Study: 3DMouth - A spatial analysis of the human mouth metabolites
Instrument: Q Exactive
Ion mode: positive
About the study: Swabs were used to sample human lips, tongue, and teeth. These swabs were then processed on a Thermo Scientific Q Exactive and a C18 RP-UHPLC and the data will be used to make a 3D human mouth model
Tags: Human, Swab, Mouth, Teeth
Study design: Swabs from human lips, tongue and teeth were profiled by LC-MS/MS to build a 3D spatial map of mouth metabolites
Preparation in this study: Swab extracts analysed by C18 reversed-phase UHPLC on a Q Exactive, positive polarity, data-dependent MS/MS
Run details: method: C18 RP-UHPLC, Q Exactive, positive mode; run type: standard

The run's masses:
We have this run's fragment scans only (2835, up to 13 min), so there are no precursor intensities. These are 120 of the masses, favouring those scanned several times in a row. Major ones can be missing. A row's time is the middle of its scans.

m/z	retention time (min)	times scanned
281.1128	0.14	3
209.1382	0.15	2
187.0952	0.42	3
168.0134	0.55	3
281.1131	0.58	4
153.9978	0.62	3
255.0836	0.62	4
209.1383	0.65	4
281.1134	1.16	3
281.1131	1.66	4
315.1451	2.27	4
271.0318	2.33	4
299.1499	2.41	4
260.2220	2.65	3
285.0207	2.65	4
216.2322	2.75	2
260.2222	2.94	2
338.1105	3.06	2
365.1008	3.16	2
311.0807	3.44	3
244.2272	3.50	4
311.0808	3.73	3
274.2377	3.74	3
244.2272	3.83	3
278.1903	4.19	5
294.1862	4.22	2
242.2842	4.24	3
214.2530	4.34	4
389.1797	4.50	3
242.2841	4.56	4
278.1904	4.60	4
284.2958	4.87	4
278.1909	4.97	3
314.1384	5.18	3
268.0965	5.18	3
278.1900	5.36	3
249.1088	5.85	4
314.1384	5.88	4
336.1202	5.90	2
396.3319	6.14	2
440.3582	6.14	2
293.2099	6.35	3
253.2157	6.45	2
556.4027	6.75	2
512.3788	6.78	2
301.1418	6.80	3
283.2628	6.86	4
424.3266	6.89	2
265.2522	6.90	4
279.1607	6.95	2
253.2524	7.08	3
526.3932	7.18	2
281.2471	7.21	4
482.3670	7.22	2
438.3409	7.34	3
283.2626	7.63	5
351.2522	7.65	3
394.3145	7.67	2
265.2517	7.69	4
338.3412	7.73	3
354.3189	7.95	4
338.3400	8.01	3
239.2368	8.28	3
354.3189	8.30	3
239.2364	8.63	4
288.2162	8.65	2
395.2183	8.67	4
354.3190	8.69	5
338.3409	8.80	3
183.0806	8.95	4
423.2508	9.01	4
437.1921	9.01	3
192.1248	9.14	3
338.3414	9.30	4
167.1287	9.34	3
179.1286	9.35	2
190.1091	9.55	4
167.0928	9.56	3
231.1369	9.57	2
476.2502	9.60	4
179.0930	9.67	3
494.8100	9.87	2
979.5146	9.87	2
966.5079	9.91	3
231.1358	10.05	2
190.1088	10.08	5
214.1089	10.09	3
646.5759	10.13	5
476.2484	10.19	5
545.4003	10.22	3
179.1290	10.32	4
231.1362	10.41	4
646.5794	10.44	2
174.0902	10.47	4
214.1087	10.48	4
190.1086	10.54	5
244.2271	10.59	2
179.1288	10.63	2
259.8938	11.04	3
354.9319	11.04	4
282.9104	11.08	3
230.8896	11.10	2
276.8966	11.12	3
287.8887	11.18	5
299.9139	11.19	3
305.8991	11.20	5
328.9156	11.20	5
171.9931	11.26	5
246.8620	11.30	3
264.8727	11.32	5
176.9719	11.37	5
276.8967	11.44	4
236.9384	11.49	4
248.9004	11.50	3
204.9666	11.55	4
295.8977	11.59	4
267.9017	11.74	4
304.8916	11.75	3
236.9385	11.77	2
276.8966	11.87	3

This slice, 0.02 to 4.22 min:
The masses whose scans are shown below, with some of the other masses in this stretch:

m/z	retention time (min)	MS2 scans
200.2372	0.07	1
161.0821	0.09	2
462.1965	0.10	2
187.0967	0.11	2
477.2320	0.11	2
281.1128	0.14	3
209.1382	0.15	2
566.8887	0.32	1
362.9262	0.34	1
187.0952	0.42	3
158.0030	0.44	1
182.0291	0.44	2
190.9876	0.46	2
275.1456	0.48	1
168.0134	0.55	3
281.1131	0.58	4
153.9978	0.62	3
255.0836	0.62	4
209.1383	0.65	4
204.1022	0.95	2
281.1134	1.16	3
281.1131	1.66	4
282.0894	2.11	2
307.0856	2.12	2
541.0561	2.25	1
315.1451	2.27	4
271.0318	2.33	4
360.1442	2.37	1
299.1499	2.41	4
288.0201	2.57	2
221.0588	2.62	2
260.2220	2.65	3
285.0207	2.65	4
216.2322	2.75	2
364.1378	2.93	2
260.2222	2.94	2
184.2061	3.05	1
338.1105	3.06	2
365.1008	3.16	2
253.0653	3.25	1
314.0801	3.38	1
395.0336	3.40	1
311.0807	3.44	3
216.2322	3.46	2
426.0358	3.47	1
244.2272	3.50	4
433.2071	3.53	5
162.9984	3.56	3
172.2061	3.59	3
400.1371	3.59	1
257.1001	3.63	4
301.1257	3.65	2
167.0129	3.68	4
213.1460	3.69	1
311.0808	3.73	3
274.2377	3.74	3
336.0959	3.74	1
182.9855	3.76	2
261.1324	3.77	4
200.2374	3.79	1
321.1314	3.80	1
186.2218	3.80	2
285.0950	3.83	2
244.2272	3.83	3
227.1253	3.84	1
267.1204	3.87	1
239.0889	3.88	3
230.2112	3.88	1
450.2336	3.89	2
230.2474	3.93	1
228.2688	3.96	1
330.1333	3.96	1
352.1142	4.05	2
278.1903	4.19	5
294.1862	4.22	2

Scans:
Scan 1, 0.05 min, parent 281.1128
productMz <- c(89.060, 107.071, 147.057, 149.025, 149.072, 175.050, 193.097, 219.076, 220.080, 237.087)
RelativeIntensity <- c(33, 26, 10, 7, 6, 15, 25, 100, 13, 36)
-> Ranked ion formulas (unconfirmed): C13H17N2O5+ 0.67. If right, neutral C13H16N2O5, [M+H]+. Under C13H17N2O5+: assigned ions: 237.087 C11H13N2O4+, 219.076 C11H11N2O3+, 193.097 C10H13N2O2+, 175.050 C9H7N2O2+, 149.072 C8H9N2O+, 149.025 C8H5O3+, 147.057 C8H7N2O+, 107.071 C4H11O3+, 89.060 C4H9O2+.

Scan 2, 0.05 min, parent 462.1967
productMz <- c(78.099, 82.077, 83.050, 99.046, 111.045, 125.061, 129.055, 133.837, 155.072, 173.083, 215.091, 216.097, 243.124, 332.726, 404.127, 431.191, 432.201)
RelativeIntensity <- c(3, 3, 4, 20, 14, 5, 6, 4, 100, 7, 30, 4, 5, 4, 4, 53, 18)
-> Ranked ion formulas (unconfirmed): C20H32NO11+ 0.51; C18H33NNaO11+ 0.16. If right, neutral C20H28O11, [M+NH4]+. Under C20H32NO11+: fragment formulas: 243.124 C12H19O5+, 215.091 C10H15O5+, 173.083 C8H13O4+, 155.072 C8H11O3+, 129.055 C6H9O3+, 125.061 C7H9O2+, 111.045 C6H7O2+, 99.046 C5H7O2+.

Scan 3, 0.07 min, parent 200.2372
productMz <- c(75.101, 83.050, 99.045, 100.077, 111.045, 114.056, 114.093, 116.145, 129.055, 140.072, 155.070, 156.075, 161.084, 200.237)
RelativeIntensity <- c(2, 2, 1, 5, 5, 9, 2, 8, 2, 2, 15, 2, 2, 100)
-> Tentative composition C13H30N+.

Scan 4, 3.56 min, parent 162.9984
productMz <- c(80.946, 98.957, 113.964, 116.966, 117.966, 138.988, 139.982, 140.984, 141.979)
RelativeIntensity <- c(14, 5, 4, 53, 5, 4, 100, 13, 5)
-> Likely inorganic or metal-containing ion. Estimated probability 0.80.

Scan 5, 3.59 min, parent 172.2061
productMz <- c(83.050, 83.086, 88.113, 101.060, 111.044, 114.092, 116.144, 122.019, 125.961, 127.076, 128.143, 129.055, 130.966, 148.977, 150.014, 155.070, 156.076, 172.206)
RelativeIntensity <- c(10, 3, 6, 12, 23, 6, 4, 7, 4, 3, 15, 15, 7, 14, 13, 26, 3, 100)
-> Tentative composition C11H26N+. The call may need more than this one scan.

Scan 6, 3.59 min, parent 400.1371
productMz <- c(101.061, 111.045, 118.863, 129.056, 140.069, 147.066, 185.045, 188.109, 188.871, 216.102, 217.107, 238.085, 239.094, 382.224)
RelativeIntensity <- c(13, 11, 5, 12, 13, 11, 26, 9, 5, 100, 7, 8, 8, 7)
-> The ion is C19H23NNaO7+. Another ion of the same compound would help confirm this. Estimated probability 0.91.
Peak formulas, by exact mass:
  101.061: C5H9O2+
  111.045: C6H7O2+
  129.056: C6H9O3+
  140.069: C5H11NNaO2+
  147.066: C6H11O4+
  185.045: C8H9O5+
  188.109: C12H14NO+
  238.085: C13H13NNaO2+
  239.094: C12H15O5+

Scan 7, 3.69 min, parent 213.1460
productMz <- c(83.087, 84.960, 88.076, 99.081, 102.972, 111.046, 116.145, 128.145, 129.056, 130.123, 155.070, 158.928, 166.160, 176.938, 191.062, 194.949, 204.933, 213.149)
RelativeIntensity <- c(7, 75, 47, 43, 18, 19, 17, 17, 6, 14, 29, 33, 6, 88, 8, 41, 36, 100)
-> No confident match or formula.

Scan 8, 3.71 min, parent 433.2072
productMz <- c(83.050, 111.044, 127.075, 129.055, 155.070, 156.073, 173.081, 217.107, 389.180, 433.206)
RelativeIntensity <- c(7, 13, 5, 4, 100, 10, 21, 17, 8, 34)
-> [M+H]+ of C20H32O10; best candidate, uncertain: 1,4,7,14,17,20-hexaoxacyclohexacosane-8,13,21,26-tetrone, O=C1CCCCC(=O)OCCOCCOC(=O)CCCCC(=O)OCCOCCO1. Estimated probability 0.67. Likely class: Carboxylic acids and derivatives.
Chance of each structure for C20H32O10 [M+H]+:
  1,4,7,14,17,20-hexaoxacyclohexacosane-8,13,21,26-tetrone, O=C1CCCCC(=O)OCCOCCOC(=O)CCCCC(=O)OCCOCCO1 (0.67)
  something else (0.33)
Peak formulas, by exact mass:
  83.050: C5H7O+
  111.044: C6H7O2+
  127.075: C7H11O2+
  129.055: C6H9O3+
  155.070: C8H11O3+
  173.081: C8H13O4+
  217.107: C10H17O5+
  389.180: C18H29O9+ loss of C2H4O
  433.206: C20H33O10+ precursor

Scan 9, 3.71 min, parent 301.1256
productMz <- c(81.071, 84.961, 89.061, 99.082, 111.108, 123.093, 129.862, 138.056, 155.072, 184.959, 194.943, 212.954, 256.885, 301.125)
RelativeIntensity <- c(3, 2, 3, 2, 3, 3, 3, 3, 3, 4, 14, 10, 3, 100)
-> Tentative composition C12H22NaO7+. Another ion of the same compound would help confirm this.

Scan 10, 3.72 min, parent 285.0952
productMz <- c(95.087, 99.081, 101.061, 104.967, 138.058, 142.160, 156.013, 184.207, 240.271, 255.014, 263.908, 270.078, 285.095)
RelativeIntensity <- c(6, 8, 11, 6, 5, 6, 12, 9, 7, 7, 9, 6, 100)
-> Tentative composition C11H18NaO7+. Another ion of the same compound would help confirm this.

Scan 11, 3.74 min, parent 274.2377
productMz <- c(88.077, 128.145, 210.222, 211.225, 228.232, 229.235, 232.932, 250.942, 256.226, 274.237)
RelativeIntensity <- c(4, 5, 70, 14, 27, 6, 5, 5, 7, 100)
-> C15H32NO3+; most likely C15H31NO3 as [M+H]+. No structure assigned. This scan alone may not settle the call. Estimated probability 0.78.
Peak formulas, by exact mass:
  88.077: C4H10NO+
  128.145: C8H18N+
  210.222: C14H28N+ loss of CH2O2 + H2O
  228.232: C14H30NO+ loss of CH2O2
  256.226: C15H30NO2+ loss of H2O
  274.237: C15H32NO3+ precursor

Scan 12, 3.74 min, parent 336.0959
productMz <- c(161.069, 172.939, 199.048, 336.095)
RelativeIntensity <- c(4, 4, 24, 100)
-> C16H15N3NaO4+; most likely C16H15N3O4 as [M+Na]+. No structure assigned. This scan alone may not settle the call. Estimated probability 0.90.
Peak formulas, by exact mass:
  161.069: C7H10N2NaO+
  199.048: C9H8N2NaO2+
  336.095: C16H15N3NaO4+ precursor

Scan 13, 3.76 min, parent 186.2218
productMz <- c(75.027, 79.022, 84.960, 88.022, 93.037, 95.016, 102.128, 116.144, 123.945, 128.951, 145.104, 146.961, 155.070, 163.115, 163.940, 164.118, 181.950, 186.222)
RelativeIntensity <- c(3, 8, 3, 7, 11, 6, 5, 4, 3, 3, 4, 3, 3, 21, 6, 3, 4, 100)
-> Tentative composition C12H28N+. May be an in-source fragment.

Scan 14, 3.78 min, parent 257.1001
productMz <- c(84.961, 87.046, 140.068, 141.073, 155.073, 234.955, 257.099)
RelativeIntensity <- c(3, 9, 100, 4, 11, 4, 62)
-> The ion is C10H18NaO6+. Another ion of the same compound would help confirm this.

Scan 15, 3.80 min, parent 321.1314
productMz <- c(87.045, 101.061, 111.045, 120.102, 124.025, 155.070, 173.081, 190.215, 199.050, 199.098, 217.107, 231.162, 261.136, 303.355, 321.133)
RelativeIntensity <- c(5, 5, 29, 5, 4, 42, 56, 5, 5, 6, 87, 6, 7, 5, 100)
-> Low-mass fragments fit 120.102 C5H14NO2+, 101.061 C5H9O2+, 87.045 C4H7O2+. Ranked ion formulas (unconfirmed): C12H21N2O8+ 0.12.

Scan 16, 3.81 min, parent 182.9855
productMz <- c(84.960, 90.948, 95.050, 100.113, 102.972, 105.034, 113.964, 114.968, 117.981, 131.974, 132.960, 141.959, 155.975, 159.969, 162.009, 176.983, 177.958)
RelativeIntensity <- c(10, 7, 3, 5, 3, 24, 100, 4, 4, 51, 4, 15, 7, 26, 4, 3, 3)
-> Likely inorganic or metal-containing ion. Estimated probability 0.80.

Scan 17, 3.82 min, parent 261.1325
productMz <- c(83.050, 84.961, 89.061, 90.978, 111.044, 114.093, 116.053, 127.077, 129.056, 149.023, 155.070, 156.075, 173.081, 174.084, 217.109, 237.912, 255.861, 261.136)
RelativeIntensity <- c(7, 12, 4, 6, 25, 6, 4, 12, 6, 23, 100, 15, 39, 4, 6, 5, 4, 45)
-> Reads as magnesium adduct ion (MgC12H19N3O2+). Estimated probability 0.65.

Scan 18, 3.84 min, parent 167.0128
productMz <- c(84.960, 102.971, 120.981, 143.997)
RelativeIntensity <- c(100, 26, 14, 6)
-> Likely inorganic or metal-containing ion. Estimated probability 0.80.

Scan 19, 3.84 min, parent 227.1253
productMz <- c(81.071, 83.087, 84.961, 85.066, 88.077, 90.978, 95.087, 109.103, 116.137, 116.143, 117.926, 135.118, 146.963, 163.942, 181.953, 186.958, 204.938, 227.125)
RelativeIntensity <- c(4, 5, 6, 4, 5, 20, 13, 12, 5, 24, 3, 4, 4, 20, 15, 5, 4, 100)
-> Likely inorganic or metal-containing ion. This scan alone may not settle the call. Estimated probability 0.78.

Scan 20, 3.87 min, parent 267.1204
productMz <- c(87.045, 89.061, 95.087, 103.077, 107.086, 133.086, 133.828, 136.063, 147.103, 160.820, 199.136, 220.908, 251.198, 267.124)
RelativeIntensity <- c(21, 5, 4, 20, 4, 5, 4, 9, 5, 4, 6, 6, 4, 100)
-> Low-mass fragments fit 107.086 C8H11+, 95.087 C7H11+, 89.061 C4H9O2+, 87.045 C4H7O2+.

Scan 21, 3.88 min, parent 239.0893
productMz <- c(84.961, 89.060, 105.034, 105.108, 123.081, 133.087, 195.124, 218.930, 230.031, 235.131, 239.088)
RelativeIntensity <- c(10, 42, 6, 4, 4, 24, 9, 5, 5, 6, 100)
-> [M+Na]+ of C10H16O5; best candidate, uncertain: Lactone G (AA-DEG), O=C1CCCCC(=O)OCCOCCO1. Another ion of the same compound would help confirm this. Estimated probability 0.58.
Peak formulas, by exact mass:
  89.060: C4H9O2+
  105.034: C7H5O+
  123.081: C8H11O+
  133.087: C6H13O3+
  239.088: C10H16NaO5+ precursor

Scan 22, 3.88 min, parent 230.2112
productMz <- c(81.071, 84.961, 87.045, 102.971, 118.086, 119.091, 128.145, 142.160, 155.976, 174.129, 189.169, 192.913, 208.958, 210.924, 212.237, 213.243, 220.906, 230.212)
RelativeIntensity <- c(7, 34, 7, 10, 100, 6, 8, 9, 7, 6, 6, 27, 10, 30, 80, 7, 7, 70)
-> C13H28NO2+; most likely C13H27NO2 as [M+H]+. No structure assigned.

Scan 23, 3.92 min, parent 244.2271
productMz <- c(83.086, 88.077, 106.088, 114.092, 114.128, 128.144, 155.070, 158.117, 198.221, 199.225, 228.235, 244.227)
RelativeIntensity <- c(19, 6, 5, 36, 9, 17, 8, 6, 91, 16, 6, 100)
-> C14H30NO2+; most likely C14H29NO2 as [M+H]+. No structure assigned. Estimated probability 0.92. Likely class: Carboxylic acids and derivatives. This scan alone may not settle the call.
Peak formulas, by exact mass:
  83.086: C6H11+
  88.077: C4H10NO+
  106.088: C4H12NO2+
  114.092: C6H12NO+
  114.128: C7H16N+
  128.144: C8H18N+
  158.117: C8H16NO2+ loss of C6H14
  198.221: C13H28N+ loss of CH2O2
  244.227: C14H30NO2+ precursor

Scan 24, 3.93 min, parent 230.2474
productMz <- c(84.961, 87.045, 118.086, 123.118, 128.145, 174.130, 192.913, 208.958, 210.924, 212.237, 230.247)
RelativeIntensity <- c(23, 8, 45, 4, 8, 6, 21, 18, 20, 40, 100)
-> Neutral losses: H2O to 212.237. Low-mass fragments fit 128.145 C8H18N+.

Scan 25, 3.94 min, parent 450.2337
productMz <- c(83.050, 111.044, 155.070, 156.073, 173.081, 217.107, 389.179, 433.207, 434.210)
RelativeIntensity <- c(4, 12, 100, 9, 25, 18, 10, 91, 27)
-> [M+NH4]+ of C20H32O10, probably 1,4,7,14,17,20-hexaoxacyclohexacosane-8,13,21,26-tetrone, O=C1CCCCC(=O)OCCOCCOC(=O)CCCCC(=O)OCCOCCO1. Estimated probability 0.74. Likely class: Carboxylic acids and derivatives.
Chance of each structure for C20H32O10 [M+NH4]+:
  1,4,7,14,17,20-hexaoxacyclohexacosane-8,13,21,26-tetrone, O=C1CCCCC(=O)OCCOCCOC(=O)CCCCC(=O)OCCOCCO1 (0.74)
  something else (0.26)
Peak formulas, by exact mass:
  83.050: C5H7O+
  111.044: C6H7O2+
  155.070: C8H11O3+
  173.081: C8H13O4+
  217.107: C10H17O5+
  389.179: C18H29O9+ loss of C2H7NO
  433.207: C20H33O10+ loss of NH3

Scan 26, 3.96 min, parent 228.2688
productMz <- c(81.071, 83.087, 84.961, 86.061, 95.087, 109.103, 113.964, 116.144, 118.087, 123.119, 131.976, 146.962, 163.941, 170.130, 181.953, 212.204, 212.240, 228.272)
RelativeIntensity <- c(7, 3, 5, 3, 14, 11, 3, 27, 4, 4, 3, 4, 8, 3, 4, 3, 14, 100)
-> The ion is C15H34N+. This scan alone may not settle the call.

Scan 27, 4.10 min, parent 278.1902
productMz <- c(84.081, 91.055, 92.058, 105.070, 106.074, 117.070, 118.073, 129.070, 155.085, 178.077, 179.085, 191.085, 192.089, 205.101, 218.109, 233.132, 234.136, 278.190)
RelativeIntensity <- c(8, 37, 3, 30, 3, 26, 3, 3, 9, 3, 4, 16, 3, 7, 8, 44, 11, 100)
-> Neutral formula C20H23N ([M+H]+); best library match Amitriptyline, SMILES CN(C)CCC=C1c2ccccc2CCc2ccccc21. Regioisomers cannot be ruled out by MS2. (Benzenoids / Dibenzocycloheptenes).
Peak formulas, by exact mass:
  84.081: C5H10N+
  91.055: C7H7+ benzyl/tropylium
  105.070: C8H9+
  117.070: C9H9+
  129.070: C10H9+
  155.085: C12H11+
  179.085: C14H11+ loss of C6H13N
  191.085: C15H11+ loss of C5H13N
  205.101: C16H13+ (*C=C1c2ccccc2CCc2ccccc21)
  233.132: C18H17+ loss of C2H7N
  278.190: C20H24N+ precursor

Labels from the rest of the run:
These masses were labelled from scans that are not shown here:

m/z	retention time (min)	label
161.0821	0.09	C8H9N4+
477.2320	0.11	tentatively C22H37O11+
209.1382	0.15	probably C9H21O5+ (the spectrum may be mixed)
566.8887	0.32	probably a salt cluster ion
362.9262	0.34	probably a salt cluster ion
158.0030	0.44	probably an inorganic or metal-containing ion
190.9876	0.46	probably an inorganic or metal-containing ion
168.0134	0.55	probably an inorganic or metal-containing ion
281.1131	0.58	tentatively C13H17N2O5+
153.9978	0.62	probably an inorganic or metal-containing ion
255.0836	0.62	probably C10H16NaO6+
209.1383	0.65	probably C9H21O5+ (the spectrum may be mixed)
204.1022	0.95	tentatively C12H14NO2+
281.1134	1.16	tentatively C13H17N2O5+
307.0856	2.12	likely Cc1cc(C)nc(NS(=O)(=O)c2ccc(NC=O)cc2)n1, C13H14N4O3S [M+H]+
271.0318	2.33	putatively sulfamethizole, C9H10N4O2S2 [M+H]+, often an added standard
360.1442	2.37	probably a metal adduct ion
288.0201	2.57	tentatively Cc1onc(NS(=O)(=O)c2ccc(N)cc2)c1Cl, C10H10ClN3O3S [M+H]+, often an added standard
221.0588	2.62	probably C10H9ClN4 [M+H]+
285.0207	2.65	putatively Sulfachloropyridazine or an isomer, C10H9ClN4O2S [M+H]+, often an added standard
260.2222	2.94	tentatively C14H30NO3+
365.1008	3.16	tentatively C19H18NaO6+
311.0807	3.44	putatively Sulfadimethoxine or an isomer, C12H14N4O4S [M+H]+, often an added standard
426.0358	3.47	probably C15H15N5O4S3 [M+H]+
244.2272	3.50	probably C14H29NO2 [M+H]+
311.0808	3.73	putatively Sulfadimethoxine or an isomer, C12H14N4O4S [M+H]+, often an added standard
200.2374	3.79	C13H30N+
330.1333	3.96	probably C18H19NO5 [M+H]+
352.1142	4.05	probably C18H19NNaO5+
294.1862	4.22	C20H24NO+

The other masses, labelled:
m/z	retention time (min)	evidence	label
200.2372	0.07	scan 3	tentatively C13H30N+
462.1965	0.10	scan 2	unknown
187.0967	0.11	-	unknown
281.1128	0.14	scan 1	unknown
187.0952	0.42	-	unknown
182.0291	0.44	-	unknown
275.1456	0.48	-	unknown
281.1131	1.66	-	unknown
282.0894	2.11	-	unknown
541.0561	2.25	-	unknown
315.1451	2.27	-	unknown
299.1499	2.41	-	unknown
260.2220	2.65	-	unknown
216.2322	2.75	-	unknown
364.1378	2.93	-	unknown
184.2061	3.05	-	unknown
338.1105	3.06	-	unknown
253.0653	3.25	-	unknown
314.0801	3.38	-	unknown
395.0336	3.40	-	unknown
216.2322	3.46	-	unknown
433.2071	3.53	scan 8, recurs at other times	tentatively 1,4,7,14,17,20-hexaoxacyclohexacosane-8,13,21,26-tetrone, C20H32O10 [M+H]+, usually a lab contaminant (perhaps background, or a peak's tail)
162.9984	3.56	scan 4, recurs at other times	probably an inorganic or metal-containing ion (perhaps background, or a peak's tail)
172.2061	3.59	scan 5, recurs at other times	tentatively C11H26N+ (perhaps background, or a peak's tail)
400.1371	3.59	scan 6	probably C19H23NNaO7+
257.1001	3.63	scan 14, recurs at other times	probably C10H18NaO6+ (perhaps background, or a peak's tail)
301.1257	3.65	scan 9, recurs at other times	tentatively C12H22NaO7+ (perhaps background, or a peak's tail)
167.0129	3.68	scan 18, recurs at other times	probably an inorganic or metal-containing ion (perhaps background, or a peak's tail)
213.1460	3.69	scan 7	unknown
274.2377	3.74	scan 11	probably C15H31NO3 [M+H]+
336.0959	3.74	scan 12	probably C16H15N3O4 [M+Na]+
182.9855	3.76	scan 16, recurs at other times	probably an inorganic or metal-containing ion (perhaps background, or a peak's tail)
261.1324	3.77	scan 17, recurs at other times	probably a magnesium adduct ion (perhaps background, or a peak's tail)
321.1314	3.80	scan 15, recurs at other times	unknown (perhaps background, or a peak's tail)
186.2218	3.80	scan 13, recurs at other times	tentatively C12H28N+ (perhaps background, or a peak's tail)
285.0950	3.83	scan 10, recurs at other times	tentatively C11H18NaO7+ (perhaps background, or a peak's tail)
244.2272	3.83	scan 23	probably C14H29NO2 [M+H]+
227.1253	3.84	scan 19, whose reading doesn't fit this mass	unknown
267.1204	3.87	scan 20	unknown
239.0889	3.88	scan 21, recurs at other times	tentatively Lactone G (AA-DEG), C10H16O5 [M+Na]+, usually a lab contaminant (perhaps background, or a peak's tail)
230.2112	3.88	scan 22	probably C13H27NO2 [M+H]+
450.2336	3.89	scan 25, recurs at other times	likely 1,4,7,14,17,20-hexaoxacyclohexacosane-8,13,21,26-tetrone, C20H32O10 [M+NH4]+, usually a lab contaminant (perhaps background, or a peak's tail)
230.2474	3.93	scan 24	unknown
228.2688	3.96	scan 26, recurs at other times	probably C15H34N+ (perhaps background, or a peak's tail)
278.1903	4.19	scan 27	putatively Amitriptyline, C20H23N [M+H]+